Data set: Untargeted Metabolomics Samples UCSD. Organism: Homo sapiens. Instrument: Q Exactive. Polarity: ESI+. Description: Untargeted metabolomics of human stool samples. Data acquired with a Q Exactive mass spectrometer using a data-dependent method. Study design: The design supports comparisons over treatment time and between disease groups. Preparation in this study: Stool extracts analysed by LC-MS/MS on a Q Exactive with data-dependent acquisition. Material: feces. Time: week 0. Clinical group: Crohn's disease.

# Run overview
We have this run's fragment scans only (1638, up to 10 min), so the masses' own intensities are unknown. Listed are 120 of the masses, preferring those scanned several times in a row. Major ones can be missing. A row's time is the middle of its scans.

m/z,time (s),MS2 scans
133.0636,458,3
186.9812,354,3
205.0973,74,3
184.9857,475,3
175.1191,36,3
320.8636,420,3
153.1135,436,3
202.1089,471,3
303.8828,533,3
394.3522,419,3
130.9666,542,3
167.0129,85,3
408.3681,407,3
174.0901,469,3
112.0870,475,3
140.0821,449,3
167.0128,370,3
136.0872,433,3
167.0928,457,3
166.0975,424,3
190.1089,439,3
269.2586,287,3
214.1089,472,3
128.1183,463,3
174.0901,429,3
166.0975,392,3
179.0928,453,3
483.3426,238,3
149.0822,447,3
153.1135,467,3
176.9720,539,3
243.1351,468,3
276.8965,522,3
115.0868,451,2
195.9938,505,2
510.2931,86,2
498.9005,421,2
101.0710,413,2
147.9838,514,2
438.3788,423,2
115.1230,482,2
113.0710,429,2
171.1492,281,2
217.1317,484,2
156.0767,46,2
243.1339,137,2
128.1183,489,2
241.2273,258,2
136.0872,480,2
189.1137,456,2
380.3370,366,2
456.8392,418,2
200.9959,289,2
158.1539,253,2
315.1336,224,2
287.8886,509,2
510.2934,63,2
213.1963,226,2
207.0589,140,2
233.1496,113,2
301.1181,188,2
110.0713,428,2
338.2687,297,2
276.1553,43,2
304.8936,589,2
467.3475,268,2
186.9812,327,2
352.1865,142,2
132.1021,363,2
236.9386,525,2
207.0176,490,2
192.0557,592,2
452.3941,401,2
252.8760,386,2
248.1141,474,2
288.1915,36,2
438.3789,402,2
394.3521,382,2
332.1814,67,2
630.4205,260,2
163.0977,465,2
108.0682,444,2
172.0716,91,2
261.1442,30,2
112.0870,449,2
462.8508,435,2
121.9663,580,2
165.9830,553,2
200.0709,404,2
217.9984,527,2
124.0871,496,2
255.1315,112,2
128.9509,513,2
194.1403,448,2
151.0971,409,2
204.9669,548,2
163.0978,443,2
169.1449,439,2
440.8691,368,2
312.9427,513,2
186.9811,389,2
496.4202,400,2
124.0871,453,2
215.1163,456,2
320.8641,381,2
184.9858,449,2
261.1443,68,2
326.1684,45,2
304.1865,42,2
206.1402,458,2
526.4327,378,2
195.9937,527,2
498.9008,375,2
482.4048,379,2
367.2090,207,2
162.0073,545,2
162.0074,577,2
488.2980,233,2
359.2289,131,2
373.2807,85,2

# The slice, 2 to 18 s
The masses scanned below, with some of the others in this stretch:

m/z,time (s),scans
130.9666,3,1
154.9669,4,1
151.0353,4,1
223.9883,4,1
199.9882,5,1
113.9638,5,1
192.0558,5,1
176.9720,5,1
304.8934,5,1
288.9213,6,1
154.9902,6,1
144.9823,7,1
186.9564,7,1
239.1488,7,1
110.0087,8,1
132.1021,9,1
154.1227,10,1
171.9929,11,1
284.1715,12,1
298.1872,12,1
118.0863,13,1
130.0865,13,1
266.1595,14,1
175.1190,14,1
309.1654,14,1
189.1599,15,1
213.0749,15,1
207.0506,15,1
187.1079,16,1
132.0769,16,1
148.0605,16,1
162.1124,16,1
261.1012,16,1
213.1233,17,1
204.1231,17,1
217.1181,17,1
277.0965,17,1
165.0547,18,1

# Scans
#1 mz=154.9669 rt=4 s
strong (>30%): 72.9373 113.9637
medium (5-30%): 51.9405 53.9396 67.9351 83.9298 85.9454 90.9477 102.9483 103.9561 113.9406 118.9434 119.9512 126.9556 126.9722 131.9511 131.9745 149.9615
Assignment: Reads as inorganic or metal-containing ion. Confidence 0.80.

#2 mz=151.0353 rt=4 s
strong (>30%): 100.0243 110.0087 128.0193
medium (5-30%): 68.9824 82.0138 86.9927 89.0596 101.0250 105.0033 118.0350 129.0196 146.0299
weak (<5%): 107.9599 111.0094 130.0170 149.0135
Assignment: Likely magnesium adduct ion: MgC5H7N2O2+. Confidence 0.79.

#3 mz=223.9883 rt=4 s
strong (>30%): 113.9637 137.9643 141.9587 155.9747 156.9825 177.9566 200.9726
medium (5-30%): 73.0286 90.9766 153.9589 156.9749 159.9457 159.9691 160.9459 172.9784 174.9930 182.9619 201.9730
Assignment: Reads as inorganic or metal-containing ion. Confidence 0.80.

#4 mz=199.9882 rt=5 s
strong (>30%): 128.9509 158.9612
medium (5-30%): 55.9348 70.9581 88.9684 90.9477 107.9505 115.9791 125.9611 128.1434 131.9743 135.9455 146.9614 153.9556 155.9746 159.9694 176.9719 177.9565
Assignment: Reads as inorganic or metal-containing ion. Confidence 0.80.

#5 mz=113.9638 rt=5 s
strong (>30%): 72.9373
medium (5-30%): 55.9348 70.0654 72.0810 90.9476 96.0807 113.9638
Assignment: Likely iron adduct ion: FeC2H4NO+. Confidence 0.97.

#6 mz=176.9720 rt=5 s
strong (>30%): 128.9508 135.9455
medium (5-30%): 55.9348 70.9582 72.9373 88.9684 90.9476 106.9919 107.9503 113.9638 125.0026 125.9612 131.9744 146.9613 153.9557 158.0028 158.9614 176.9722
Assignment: Reads as inorganic or metal-containing ion. Confidence 0.80.

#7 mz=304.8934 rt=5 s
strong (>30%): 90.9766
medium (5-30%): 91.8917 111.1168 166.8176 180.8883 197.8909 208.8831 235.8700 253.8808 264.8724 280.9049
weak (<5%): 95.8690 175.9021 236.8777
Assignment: Reads as inorganic or metal-containing ion. Confidence 0.80.

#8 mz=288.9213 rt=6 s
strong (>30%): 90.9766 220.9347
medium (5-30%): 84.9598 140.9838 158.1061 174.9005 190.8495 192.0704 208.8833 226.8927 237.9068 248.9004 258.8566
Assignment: Reads as inorganic or metal-containing ion. Confidence 0.80.

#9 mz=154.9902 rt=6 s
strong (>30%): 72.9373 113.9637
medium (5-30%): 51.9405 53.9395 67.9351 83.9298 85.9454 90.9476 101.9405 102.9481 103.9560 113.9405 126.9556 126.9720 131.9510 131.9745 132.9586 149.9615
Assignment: Reads as inorganic or metal-containing ion. Confidence 0.80.

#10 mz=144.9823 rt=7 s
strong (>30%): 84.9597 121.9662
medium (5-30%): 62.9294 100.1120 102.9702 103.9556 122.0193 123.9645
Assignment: Reads as inorganic or metal-containing ion. Confidence 0.80.

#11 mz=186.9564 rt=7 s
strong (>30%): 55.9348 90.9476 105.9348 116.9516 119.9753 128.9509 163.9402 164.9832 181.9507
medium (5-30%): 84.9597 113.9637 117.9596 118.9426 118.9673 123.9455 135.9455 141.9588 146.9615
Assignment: Reads as inorganic or metal-containing ion. Confidence 0.80.

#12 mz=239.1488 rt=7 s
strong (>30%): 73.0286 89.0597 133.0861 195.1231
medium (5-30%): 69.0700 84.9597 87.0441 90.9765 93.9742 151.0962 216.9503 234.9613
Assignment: Likely pentaethylene glycol, OCCOCCOCCOCCOCCO (C10H22O6, [M+H]+). Confidence 0.71. Class: Organooxygen compounds.
Candidates for C10H22O6 [M+H]+, with the chance of each:
  pentaethylene glycol, OCCOCCOCCOCCOCCO (0.71)
  something else (0.29)
Fragment ions:
  195.1231 = C8H19O5+
  151.0962 = C6H15O4+ from *OCCOCCOCCO
  133.0861 = C6H13O3+ from *CCOCCOCCO
  89.0597 = C4H9O2+ from *CCOCCO
  87.0441 = C4H7O2+
  73.0286 = C3H5O2+
  69.0700 = C5H9+

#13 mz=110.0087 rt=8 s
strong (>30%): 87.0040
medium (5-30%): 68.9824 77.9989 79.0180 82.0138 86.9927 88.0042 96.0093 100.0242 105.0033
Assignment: Likely magnesium adduct ion: MgC3H4NO2+. Confidence 0.94.

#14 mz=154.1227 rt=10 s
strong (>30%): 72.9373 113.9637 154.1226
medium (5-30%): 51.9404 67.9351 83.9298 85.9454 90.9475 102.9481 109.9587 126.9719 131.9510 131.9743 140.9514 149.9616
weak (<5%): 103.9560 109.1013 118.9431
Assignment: Reads as inorganic or metal-containing ion. Confidence 0.80.

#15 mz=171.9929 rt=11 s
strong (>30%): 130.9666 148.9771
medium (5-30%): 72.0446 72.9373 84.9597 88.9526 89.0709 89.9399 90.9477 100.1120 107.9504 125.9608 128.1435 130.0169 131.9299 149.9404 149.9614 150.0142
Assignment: Reads as inorganic or metal-containing ion. Confidence 0.80.

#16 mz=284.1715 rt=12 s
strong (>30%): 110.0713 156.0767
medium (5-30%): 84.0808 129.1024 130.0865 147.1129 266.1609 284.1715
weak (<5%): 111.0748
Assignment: Tentatively Histidinyl-Lysine, NCCCCC(NC(=O)C(N)Cc1c[nH]cn1)C(=O)O or a related isomer (C12H21N5O3, [M+H]+). Confidence 0.54. Class: Carboxylic acids and derivatives.
Fragment ions:
  284.1715 = C12H22N5O3+ precursor
  266.1609 = C12H20N5O2+
  156.0767 = C6H10N3O2+
  147.1129 = C6H15N2O2+
  130.0865 = C6H12NO2+
  129.1024 = C6H13N2O+
  110.0713 = C5H8N3+
  84.0808 = C5H10N+

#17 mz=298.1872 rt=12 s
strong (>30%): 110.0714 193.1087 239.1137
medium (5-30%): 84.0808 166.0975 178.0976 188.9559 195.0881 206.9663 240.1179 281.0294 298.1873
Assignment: Ion formula probably C13H24N5O3+. Confidence 0.77.
Fragment ions:
  298.1873 = C13H24N5O3+ precursor
  239.1137 = C10H15N4O3+
  195.0881 = C8H11N4O2+
  193.1087 = C9H13N4O+
  178.0976 = C9H12N3O+
  166.0975 = C8H12N3O+
  110.0714 = C5H8N3+
  84.0808 = C5H10N+

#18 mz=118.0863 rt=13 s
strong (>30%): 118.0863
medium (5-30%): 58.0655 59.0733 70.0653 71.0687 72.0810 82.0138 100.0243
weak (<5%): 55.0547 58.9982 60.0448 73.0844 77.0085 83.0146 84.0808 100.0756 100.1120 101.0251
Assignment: Composition C5H12NO2+; not identified further.

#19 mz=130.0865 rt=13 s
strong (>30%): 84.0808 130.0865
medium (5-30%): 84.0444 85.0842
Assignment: [M+H]+ of C6H11NO2; best candidate, uncertain: Pipecolic acid, O=C(O)C1CCCCN1. Confidence 0.70. Class: Carboxylic acids and derivatives.
Candidates for C6H11NO2 [M+H]+, with the chance of each:
  Pipecolic acid, O=C(O)C1CCCCN1 (0.70)
  something else (0.30)
Fragment ions:
  130.0865 = C6H12NO2+ precursor
  84.0808 = C5H10N+
  84.0444 = C4H6NO+

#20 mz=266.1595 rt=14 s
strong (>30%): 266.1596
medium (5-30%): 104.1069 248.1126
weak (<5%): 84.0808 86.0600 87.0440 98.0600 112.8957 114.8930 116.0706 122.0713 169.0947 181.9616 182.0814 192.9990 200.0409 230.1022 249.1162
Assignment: Tentatively C[N+](C)(C)CCOC1OC(CO)C(O)C(O)C1O or a related isomer (C11H24NO6, [M]+). Confidence 0.61. Class: Organooxygen compounds.
Fragment ions:
  266.1596 = C11H24NO6+ precursor
  182.0814 = C9H12NO3+
  116.0706 = C5H10NO2+
  104.1069 = C5H14NO+
  98.0600 = C5H8NO+
  87.0440 = C4H7O2+
  86.0600 = C4H8NO+
  84.0808 = C5H10N+

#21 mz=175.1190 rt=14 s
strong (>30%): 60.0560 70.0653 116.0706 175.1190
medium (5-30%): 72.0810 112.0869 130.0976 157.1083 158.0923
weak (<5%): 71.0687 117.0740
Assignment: Arginine, C6H14N4O2, [M+H]+, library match (level 2). SMILES N=C(N)NCCCC(N)C(=O)O. Class: Organic acids and derivatives > Carboxylic acids and derivatives.
Fragment ions:
  175.1190 = C6H15N4O2+ precursor
  158.0923 = C6H12N3O2+
  157.1083 = C6H13N4O+
  130.0976 = C5H12N3O+
  116.0706 = C5H10NO2+ from *CCCC(N)C(=O)O
  112.0869 = C5H10N3+
  72.0810 = C4H10N+
  70.0653 = C4H8N+

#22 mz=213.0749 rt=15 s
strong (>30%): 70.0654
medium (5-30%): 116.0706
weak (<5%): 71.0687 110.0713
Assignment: Elutes with scan 21, and together they fit one molecule, C6H14N4O2, as [M+H]+ there and [M+K]+ here. [M+K]+ of C6H14N4O2; best candidate, uncertain: Arginine, NC(N)=NCCCC(N)C(=O)O. This scan alone may not settle the call. Confidence 0.53.
Candidates for C6H14N4O2 [M+K]+, with the chance of each:
  Arginine, NC(N)=NCCCC(N)C(=O)O (0.53)
  something else (0.47)
Fragment ions:
  116.0706 = C5H10NO2+
  110.0713 = C5H8N3+
  70.0654 = C4H8N+

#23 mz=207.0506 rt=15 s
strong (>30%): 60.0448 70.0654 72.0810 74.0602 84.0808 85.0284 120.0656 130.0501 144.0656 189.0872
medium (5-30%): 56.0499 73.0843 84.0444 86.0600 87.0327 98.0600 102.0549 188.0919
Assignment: Small ions: 144.0656 C6H10NO3+, 130.0501 C5H8NO3+, 102.0549 C4H8NO2+, 86.0600 C4H8NO+, 85.0284 C4H5O2+, 84.0444 C4H6NO+, 60.0448 C2H6NO+, 56.0499 C3H6N+. No formula scored well. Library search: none.

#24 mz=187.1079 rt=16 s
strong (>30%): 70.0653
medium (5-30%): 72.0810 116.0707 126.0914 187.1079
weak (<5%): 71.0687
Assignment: Tentatively Alanyl-proline, CC(N)C(=O)N1CCCC1C(=O)O or a related isomer (C8H14N2O3, [M+H]+). Confidence 0.61. Class: Carboxylic acids and derivatives.
Fragment ions:
  187.1079 = C8H15N2O3+ precursor
  126.0914 = C7H12NO+
  116.0707 = C5H10NO2+
  72.0810 = C4H10N+
  70.0653 = C4H8N+

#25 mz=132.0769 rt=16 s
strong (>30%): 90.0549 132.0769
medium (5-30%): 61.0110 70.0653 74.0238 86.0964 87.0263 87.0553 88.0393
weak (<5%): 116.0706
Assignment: Likely Creatine, CN(CC(=O)O)C(=N)N (C4H9N3O2, [M+H]+). Confidence 0.87. Class: Carboxylic acids and derivatives.
Candidates for C4H9N3O2 [M+H]+, with the chance of each:
  Creatine, CN(CC(=O)O)C(=N)N (0.87)
  something else (0.13)
Fragment ions:
  132.0769 = C4H10N3O2+ precursor
  90.0549 = C3H8NO2+
  88.0393 = C3H6NO2+
  87.0553 = C3H7N2O+
  74.0238 = C2H4NO2+

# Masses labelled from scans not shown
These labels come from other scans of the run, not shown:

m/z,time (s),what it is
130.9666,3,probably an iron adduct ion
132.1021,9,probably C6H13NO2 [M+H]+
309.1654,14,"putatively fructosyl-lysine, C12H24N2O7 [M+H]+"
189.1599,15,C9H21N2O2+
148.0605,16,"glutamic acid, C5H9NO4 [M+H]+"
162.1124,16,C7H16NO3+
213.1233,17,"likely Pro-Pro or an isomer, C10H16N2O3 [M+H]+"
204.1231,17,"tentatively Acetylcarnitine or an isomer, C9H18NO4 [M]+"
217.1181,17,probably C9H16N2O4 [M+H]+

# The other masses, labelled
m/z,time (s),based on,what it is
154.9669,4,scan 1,probably an inorganic or metal-containing ion
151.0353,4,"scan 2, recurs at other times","probably a magnesium adduct ion (perhaps background, or a peak's tail)"
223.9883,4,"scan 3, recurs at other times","probably an inorganic or metal-containing ion (perhaps background, or a peak's tail)"
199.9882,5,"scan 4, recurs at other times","probably an inorganic or metal-containing ion (perhaps background, or a peak's tail)"
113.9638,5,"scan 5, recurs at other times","probably an iron adduct ion (perhaps background, or a peak's tail)"
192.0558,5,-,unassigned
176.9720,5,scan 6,probably an inorganic or metal-containing ion
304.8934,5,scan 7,probably an inorganic or metal-containing ion
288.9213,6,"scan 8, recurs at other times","probably an inorganic or metal-containing ion (perhaps background, or a peak's tail)"
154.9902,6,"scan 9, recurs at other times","probably an inorganic or metal-containing ion (perhaps background, or a peak's tail)"
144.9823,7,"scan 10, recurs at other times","probably an inorganic or metal-containing ion (perhaps background, or a peak's tail)"
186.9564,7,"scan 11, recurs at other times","probably an inorganic or metal-containing ion (perhaps background, or a peak's tail)"
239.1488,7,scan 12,"likely pentaethylene glycol, C10H22O6 [M+H]+, usually a lab contaminant"
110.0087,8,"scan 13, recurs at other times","probably a magnesium adduct ion (perhaps background, or a peak's tail)"
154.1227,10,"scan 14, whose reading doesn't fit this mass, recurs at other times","unassigned (perhaps background, or a peak's tail)"
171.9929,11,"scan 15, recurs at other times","probably an inorganic or metal-containing ion (perhaps background, or a peak's tail)"
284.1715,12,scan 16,"tentatively Histidinyl-Lysine or an isomer, C12H21N5O3 [M+H]+"
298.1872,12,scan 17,tentatively C13H24N5O3+
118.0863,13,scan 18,probably C5H12NO2+
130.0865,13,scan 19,"tentatively Pipecolic acid, C6H11NO2 [M+H]+"
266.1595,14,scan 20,"tentatively C[N+](C)(C)CCOC1OC(CO)C(O)C(O)C1O or an isomer, C11H24NO6 [M]+"
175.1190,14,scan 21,"putatively Arginine, C6H14N4O2 [M+H]+"
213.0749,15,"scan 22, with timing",probably [M+K]+ of the molecule that gives 175.1190 (putatively Arginine)
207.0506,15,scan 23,unassigned
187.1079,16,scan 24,"tentatively Alanyl-proline or an isomer, C8H14N2O3 [M+H]+"
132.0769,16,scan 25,"likely Creatine, C4H9N3O2 [M+H]+"
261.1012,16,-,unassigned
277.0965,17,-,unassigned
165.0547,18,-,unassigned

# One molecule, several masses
- At 14 s, 2 masses probably come from one molecule, putatively Arginine (C6H14N4O2): 175.1190 [M+H]+ and 213.0749 [M+K]+.